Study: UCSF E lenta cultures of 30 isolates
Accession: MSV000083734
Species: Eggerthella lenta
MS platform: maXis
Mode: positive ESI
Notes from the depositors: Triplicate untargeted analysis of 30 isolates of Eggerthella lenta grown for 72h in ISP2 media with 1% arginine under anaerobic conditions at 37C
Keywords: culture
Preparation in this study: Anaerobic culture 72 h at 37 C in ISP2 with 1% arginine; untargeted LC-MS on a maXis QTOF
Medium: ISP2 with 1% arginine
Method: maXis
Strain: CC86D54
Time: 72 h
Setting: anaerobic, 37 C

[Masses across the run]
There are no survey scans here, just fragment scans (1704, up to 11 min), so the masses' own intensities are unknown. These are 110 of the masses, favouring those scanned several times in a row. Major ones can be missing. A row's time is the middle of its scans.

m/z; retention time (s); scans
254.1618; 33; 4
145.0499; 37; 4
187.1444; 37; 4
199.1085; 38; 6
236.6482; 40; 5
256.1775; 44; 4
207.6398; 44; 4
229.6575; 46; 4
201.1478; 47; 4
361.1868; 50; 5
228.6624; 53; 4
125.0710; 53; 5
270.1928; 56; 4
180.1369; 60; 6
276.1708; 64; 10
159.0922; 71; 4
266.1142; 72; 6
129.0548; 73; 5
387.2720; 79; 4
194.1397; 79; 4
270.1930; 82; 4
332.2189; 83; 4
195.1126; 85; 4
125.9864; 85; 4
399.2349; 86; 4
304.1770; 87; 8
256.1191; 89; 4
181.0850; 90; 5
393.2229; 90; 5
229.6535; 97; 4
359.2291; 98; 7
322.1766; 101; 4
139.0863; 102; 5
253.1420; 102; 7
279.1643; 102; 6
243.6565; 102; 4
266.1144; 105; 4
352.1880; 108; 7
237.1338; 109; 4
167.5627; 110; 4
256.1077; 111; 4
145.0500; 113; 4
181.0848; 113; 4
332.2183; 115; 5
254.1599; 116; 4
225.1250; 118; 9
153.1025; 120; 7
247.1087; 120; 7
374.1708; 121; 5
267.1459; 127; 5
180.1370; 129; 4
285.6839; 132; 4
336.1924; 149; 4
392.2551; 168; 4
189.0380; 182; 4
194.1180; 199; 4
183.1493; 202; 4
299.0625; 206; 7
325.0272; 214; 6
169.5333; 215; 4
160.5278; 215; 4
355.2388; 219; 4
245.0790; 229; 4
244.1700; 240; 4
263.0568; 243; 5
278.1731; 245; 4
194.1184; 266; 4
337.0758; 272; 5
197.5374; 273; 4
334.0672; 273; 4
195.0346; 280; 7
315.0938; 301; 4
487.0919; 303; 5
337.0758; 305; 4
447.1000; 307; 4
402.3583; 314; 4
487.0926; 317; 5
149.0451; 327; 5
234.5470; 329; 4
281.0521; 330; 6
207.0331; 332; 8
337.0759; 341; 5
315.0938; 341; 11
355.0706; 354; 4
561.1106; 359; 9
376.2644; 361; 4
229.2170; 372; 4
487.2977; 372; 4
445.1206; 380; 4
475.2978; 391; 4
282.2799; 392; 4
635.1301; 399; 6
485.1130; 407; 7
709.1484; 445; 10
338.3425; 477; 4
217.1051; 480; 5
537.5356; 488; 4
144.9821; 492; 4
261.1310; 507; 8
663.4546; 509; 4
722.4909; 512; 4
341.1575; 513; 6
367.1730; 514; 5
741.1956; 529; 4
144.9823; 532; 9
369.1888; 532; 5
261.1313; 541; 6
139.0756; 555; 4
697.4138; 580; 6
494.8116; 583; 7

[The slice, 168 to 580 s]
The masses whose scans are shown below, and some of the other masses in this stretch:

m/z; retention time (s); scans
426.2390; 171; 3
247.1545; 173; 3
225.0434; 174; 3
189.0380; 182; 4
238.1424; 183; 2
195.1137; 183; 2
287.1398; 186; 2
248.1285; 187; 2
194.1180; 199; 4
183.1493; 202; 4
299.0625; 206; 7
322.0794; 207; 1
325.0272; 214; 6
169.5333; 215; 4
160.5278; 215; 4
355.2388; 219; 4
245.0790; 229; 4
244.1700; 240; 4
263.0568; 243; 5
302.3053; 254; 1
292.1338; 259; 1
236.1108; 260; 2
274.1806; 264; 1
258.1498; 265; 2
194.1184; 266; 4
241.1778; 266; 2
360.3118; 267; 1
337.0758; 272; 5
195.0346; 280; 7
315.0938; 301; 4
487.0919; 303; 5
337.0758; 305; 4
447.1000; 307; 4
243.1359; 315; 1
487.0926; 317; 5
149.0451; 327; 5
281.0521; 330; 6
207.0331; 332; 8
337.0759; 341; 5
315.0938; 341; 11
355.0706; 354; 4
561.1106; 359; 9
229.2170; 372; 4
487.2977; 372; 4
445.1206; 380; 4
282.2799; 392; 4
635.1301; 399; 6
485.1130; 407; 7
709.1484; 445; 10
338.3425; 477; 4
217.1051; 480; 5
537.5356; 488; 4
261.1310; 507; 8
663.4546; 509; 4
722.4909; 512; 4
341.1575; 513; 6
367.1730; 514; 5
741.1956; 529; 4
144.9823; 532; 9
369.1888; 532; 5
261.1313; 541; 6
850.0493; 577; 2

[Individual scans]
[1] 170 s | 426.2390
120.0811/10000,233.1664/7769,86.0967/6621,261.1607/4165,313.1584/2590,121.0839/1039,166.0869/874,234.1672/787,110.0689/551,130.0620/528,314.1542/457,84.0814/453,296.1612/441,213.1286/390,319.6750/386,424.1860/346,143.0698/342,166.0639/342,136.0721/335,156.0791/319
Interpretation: Tentatively Leu-Phe-Phe, CC(C)CC(N)C(=O)NC(Cc1ccccc1)C(=O)NC(Cc1ccccc1)C(=O)O or a related isomer (C24H31N3O4, [M+H]+). Estimated probability 0.52. Class: Polypeptides.
Peaks: 84.0814 C5H10N+ | 86.0967 C5H12N+ | 120.0811 C8H10N+ | 130.0620 C4H8N3O2+ | 166.0869 C9H12NO2+ | 233.1664 C14H21N2O+ loss of C10H11NO3 | 261.1607 C15H21N2O2+ loss of C9H11NO2 | 296.1612 C14H22N3O4+ loss of C10H10 | 313.1584 C23H21O+ | 314.1542 C22H20NO+
Chance of each structure for C24H31N3O4 [M+H]+: Leu-Phe-Phe, CC(C)CC(N)C(=O)NC(Cc1ccccc1)C(=O)NC(Cc1ccccc1)C(=O)O 16% | Phe-Leu-Phe, CC(C)CC(NC(=O)C(N)Cc1ccccc1)C(=O)NC(Cc1ccccc1)C(=O)O 6% | Ile-Phe-Phe, CCC(C)C(N)C(=O)NC(Cc1ccccc1)C(=O)NC(Cc1ccccc1)C(=O)O 3% | not listed 75%

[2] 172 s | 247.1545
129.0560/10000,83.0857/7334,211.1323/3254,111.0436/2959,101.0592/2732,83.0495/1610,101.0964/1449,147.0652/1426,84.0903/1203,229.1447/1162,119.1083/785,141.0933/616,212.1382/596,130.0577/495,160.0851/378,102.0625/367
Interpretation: Ion C12H23O5+, likely [M+H]+ of C12H22O5; structure open. Estimated probability 0.98.
Peaks: 83.0495 C5H7O+ loss of C7H16O4 | 83.0857 C6H11+ loss of C6H12O5 | 101.0592 C5H9O2+ loss of C7H14O3 | 101.0964 C6H13O+ loss of C6H10O4 | 111.0436 C6H7O2+ | 147.0652 C6H11O4+ loss of C6H12O | 211.1323 C12H19O3+ loss of 2 H2O | 229.1447 C12H21O4+ loss of H2O
Chance of each structure for C12H22O5 [M+H]+: 6-(6-hydroxyhexoxy)-6-oxohexanoic acid, O=C(O)CCCCC(=O)OCCCCCCO (in silico) 6% | 6-(3-hydroxyhexoxy)-6-oxohexanoic acid, CCCC(O)CCOC(=O)CCCCC(=O)O 6% | 6-(4-hydroxyhexoxy)-6-oxohexanoic acid, CCC(O)CCCOC(=O)CCCCC(=O)O 4% | 6-(2-hydroxyhexoxy)-6-oxohexanoic acid, CCCCC(O)COC(=O)CCCCC(=O)O 4% | not listed 80%

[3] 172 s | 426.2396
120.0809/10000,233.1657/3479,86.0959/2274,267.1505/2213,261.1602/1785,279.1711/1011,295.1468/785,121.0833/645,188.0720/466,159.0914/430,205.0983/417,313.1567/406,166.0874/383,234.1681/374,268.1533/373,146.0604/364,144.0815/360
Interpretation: Ion C24H32N3O4+, likely [M+H]+ of C24H31N3O4; structure open. Estimated probability 0.98. Class: Polypeptides.
Peaks: 86.0959 C5H12N+ | 120.0809 C8H10N+ | 159.0914 C10H11N2+ | 188.0720 C11H10NO2+ | 205.0983 C11H13N2O2+ | 233.1657 C14H21N2O+ loss of C10H11NO3 | 261.1602 C15H21N2O2+ loss of C9H11NO2 | 267.1505 C17H19N2O+ loss of C7H13NO3 | 279.1711 C15H23N2O3+ loss of C9H9NO | 313.1567 C18H21N2O3+ loss of C6H11NO
Chance of each structure for C24H31N3O4 [M+H]+: Phe-Leu-Phe, CC(C)CC(NC(=O)C(N)Cc1ccccc1)C(=O)NC(Cc1ccccc1)C(=O)O 25% | Leu-Phe-Phe, CC(C)CC(N)C(=O)NC(Cc1ccccc1)C(=O)NC(Cc1ccccc1)C(=O)O 14% | Phe-Phe-Leu, CC(C)CC(NC(=O)C(Cc1ccccc1)NC(=O)C(N)Cc1ccccc1)C(=O)O 4% | Phe-Ile-Phe, CCC(C)C(NC(=O)C(N)Cc1ccccc1)C(=O)NC(Cc1ccccc1)C(=O)O 3% | not listed 54%

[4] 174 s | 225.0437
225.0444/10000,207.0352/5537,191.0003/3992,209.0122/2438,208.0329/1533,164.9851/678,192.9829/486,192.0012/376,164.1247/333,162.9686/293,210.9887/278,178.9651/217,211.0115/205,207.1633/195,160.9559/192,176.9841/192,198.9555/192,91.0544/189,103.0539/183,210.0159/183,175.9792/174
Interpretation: Tentative composition C16H5N2+. Possibly formed in the source.

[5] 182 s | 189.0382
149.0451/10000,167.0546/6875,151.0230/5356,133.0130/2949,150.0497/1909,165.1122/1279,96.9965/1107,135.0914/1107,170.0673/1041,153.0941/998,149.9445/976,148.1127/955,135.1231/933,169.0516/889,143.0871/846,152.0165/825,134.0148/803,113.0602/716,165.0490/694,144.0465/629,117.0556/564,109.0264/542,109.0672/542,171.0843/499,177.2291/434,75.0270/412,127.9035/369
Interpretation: Likely siloxane background ion. A better scan would help confirm this. Estimated probability 0.93.

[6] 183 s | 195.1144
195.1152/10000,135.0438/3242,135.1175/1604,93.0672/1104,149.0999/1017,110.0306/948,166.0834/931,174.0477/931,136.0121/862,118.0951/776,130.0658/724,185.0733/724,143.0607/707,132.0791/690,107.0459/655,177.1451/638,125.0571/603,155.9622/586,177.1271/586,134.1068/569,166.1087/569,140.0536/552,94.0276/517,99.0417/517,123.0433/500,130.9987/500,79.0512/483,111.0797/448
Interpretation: No confident match or formula.

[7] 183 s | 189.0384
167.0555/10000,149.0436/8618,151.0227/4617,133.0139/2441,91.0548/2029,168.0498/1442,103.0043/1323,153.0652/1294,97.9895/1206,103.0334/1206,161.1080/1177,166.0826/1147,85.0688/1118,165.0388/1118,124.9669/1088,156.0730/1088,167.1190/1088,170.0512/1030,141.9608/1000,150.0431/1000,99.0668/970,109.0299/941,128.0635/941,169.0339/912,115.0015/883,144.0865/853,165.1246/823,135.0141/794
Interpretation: Tentative composition C6H6N4NaO2+. Much of the strong signal is not assigned to this ion.

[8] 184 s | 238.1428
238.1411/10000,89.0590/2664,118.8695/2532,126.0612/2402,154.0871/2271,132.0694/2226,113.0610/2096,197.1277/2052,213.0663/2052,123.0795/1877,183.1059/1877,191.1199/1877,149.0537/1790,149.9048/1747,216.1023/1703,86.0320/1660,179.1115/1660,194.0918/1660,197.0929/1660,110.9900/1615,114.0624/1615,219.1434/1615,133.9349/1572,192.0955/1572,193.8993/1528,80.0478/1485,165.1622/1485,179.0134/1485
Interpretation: Ion formula C11H21NNaO3+; adduct and structure open. This ion alone may not settle the call. Much of the strong signal is not assigned to this ion.

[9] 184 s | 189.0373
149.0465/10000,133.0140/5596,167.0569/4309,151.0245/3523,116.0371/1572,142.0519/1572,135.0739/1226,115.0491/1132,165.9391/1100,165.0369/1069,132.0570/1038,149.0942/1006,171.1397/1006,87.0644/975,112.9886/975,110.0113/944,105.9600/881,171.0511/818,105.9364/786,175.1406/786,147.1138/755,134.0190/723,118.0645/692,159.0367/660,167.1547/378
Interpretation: Likely siloxane background ion. A better scan would help confirm this. Estimated probability 0.93.

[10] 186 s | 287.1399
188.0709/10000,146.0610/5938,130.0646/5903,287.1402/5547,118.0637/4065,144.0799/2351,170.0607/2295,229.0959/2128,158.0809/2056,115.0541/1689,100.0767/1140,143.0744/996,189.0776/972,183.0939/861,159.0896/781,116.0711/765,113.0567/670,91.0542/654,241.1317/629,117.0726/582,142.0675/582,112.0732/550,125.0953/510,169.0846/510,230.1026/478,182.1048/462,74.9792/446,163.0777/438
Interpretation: Ion C16H19N2O3+, likely [M+H]+ of C16H18N2O3; structure open. A better scan would help confirm this. Estimated probability 0.89.
Peaks: 91.0542 C7H7+ loss of C9H12N2O3 | 100.0767 C5H10NO+ loss of C11H9NO2 | 115.0541 C9H7+ loss of C7H12N2O3 | 116.0711 C5H10NO2+ loss of C11H9NO | 130.0646 C9H8N+ loss of C7H11NO3 | 146.0610 C9H8NO+ loss of C7H11NO2 | 158.0809 C7H12NO3+ loss of C9H7N | 170.0607 C11H8NO+ loss of C5H11NO2 | 188.0709 C11H10NO2+ loss of C5H9NO | 287.1402 precursor
Chance of each structure for C16H18N2O3 [M+H]+: CC(=O)C=C(C)NC(Cc1c[nH]c2ccccc12)C(=O)O 33% | 3-(1H-indol-3-yl)-2-(pent-4-enoylamino)propanoic acid, C=CCCC(=O)NC(Cc1c[nH]c2ccccc12)C(=O)O 13% | O=C(NC(Cc1c[nH]c2ccccc12)C(=O)O)C1CCC1 3% | not listed 51%

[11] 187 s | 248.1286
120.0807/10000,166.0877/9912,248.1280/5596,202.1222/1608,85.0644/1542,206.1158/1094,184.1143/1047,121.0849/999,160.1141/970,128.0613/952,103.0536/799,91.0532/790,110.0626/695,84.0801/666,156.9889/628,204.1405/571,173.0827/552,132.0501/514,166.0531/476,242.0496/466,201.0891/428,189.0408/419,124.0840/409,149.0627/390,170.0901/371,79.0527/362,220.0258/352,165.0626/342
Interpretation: Ion C14H18NO3+, likely [M+H]+ of C14H17NO3; structure open. A better scan would help confirm this. Estimated probability 0.71.
Peaks: 84.0801 C5H10N+ loss of C9H8O3 | 85.0644 C5H9O+ loss of C9H9NO2 | 103.0536 C8H7+ loss of C6H11NO3 | 120.0807 C8H10N+ loss of C6H8O3 | 202.1222 C13H16NO+ loss of CH2O2 | 248.1280 precursor
Chance of each structure for C14H17NO3 [M+H]+: 2-(cyclobutanecarbonylamino)-3-phenylpropanoic acid, O=C(NC(Cc1ccccc1)C(=O)O)C1CCC1 10% | 2-[(2-cyclopropylacetyl)amino]-3-phenylpropanoic acid, O=C(CC1CC1)NC(Cc1ccccc1)C(=O)O 4% | 2-(pent-4-enoylamino)-3-phenylpropanoic acid, C=CCCC(=O)NC(Cc1ccccc1)C(=O)O 3% | 2-(3-methylbut-2-enoylamino)-3-phenylpropanoic acid, CC(C)=CC(=O)NC(Cc1ccccc1)C(=O)O 3% | not listed 80%

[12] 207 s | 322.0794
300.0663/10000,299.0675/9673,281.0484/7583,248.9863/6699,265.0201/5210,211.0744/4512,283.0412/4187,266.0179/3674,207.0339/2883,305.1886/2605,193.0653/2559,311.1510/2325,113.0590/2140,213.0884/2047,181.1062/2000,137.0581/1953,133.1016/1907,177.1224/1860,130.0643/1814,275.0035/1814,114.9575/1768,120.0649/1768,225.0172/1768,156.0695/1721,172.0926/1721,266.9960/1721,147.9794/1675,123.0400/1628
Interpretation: Mass differences fit C4H8 to 266.0179. Low-mass fragments fit 120.0649 C4H10NO3+.

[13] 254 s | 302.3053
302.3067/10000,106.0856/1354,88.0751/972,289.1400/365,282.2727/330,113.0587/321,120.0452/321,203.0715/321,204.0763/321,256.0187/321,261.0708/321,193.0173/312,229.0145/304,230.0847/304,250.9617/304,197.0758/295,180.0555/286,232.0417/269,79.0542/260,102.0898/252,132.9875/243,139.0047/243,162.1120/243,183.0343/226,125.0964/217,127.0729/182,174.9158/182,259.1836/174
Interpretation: Tentative composition C18H40NO2+.

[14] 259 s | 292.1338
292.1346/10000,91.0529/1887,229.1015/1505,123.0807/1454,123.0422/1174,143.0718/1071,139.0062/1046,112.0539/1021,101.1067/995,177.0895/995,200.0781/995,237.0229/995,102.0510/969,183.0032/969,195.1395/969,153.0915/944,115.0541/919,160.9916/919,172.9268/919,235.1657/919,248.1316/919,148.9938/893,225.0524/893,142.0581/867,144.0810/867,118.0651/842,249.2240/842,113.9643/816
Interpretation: Tentative composition C19H18NO2+. A better scan would help confirm this.

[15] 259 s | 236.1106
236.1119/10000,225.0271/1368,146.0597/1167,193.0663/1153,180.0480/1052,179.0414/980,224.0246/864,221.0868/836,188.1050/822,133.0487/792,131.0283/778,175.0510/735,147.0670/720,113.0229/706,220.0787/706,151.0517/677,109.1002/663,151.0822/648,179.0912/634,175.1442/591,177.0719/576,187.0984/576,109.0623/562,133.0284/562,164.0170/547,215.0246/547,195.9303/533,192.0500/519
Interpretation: Tentative composition C13H18NOS+. This spectrum alone may not be enough to confirm it.

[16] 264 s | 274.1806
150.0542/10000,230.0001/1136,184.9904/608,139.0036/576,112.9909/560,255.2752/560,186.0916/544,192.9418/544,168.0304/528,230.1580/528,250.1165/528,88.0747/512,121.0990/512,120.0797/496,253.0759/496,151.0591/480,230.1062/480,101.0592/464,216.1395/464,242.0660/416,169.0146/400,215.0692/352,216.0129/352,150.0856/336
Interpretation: Tentative composition C17H24NO2+. A better scan would help confirm this.

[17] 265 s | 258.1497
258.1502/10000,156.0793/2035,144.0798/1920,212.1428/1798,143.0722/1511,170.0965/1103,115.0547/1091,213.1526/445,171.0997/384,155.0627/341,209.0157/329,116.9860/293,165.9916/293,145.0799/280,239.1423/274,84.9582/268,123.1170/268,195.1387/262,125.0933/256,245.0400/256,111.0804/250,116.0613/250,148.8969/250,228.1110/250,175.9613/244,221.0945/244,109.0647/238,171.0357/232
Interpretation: Ion C16H20NO2+, likely [M+H]+ of C16H19NO2; structure open.

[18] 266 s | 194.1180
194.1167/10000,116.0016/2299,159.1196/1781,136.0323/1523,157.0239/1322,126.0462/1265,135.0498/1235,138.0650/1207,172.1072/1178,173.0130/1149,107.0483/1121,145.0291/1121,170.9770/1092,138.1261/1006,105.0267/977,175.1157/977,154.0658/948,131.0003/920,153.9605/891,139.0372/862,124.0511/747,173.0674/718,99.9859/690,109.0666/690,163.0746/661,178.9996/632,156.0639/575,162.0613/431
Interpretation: Tentative composition C11H16NO2+.

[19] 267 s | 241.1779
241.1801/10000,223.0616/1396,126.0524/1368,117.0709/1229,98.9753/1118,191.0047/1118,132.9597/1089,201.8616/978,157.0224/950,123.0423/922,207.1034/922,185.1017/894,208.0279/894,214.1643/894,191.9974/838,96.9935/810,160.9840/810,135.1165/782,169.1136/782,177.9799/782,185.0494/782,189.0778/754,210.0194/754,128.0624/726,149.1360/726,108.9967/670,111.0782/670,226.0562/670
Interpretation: Low-mass fragments fit 135.1165 C10H15+.

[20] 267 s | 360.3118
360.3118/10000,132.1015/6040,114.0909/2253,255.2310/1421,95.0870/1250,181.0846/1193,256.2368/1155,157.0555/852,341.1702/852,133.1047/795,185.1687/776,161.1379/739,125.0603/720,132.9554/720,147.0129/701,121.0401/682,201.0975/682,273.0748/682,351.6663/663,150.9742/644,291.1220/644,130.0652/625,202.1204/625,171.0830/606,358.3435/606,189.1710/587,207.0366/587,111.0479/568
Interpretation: Tentative composition C20H42NO4+.

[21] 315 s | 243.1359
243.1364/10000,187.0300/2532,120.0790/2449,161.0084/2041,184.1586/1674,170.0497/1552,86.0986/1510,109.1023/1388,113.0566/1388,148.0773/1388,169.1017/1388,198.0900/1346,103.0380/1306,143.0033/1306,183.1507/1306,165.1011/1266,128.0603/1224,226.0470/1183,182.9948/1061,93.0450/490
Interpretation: Low-mass fragments fit 169.1017 C13H13+, 109.1023 C8H13+, 93.0450 C5H5N2+.

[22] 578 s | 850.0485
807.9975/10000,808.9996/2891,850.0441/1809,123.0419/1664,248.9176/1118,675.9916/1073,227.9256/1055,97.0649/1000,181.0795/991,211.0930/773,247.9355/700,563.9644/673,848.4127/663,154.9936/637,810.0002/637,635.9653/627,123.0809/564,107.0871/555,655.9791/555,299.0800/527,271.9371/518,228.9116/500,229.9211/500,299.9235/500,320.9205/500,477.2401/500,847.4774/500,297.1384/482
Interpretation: Mass differences fit C3H6 to 807.9975. Low-mass fragments fit 123.0809 C8H11O+.

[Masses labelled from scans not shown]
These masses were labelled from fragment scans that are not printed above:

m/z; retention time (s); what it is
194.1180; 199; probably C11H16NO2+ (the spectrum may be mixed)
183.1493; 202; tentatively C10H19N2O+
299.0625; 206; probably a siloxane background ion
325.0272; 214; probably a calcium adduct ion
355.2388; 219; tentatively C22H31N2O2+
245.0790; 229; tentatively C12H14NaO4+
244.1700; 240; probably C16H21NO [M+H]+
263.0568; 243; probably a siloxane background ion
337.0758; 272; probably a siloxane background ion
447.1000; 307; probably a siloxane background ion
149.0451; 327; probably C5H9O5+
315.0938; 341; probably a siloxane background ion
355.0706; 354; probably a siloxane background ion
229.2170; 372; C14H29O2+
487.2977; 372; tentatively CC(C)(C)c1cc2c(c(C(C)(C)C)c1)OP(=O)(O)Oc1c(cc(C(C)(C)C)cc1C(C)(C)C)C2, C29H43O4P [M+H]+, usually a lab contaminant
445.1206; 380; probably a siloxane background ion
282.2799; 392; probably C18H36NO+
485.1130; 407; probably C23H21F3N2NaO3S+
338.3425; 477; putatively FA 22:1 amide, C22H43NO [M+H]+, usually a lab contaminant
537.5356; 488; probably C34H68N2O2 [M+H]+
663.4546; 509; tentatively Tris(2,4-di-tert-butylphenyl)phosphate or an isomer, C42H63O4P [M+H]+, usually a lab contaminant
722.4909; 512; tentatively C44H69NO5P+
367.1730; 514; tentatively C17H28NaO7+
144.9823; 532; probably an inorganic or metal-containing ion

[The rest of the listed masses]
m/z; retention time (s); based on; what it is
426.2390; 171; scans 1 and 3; tentatively Leu-Phe-Phe or an isomer, C24H31N3O4 [M+H]+
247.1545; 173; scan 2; probably C12H22O5 [M+H]+
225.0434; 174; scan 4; tentatively C16H5N2+
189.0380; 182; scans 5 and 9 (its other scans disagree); probably a siloxane background ion
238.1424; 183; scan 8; probably C11H21NNaO3+ (the spectrum may be mixed)
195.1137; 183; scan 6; unknown
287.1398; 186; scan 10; probably C16H18N2O3 [M+H]+
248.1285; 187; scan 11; probably C14H17NO3 [M+H]+
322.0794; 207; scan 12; unknown
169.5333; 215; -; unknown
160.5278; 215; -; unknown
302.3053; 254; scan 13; tentatively C18H40NO2+
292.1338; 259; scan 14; tentatively C19H18NO2+
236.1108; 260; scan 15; tentatively C13H18NOS+
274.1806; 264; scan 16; tentatively C17H24NO2+
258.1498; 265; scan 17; probably C16H19NO2 [M+H]+
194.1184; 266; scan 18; tentatively C11H16NO2+
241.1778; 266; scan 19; unknown
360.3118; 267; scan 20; tentatively C20H42NO4+
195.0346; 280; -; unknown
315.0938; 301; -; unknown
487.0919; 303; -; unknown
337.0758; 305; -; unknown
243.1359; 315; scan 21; unknown
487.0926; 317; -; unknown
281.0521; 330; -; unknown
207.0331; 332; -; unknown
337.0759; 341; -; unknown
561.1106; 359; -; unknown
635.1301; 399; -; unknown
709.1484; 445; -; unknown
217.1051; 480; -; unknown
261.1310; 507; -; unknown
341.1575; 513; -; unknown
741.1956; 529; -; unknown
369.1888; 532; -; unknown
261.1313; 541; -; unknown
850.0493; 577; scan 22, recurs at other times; unknown (perhaps background, or a peak's tail)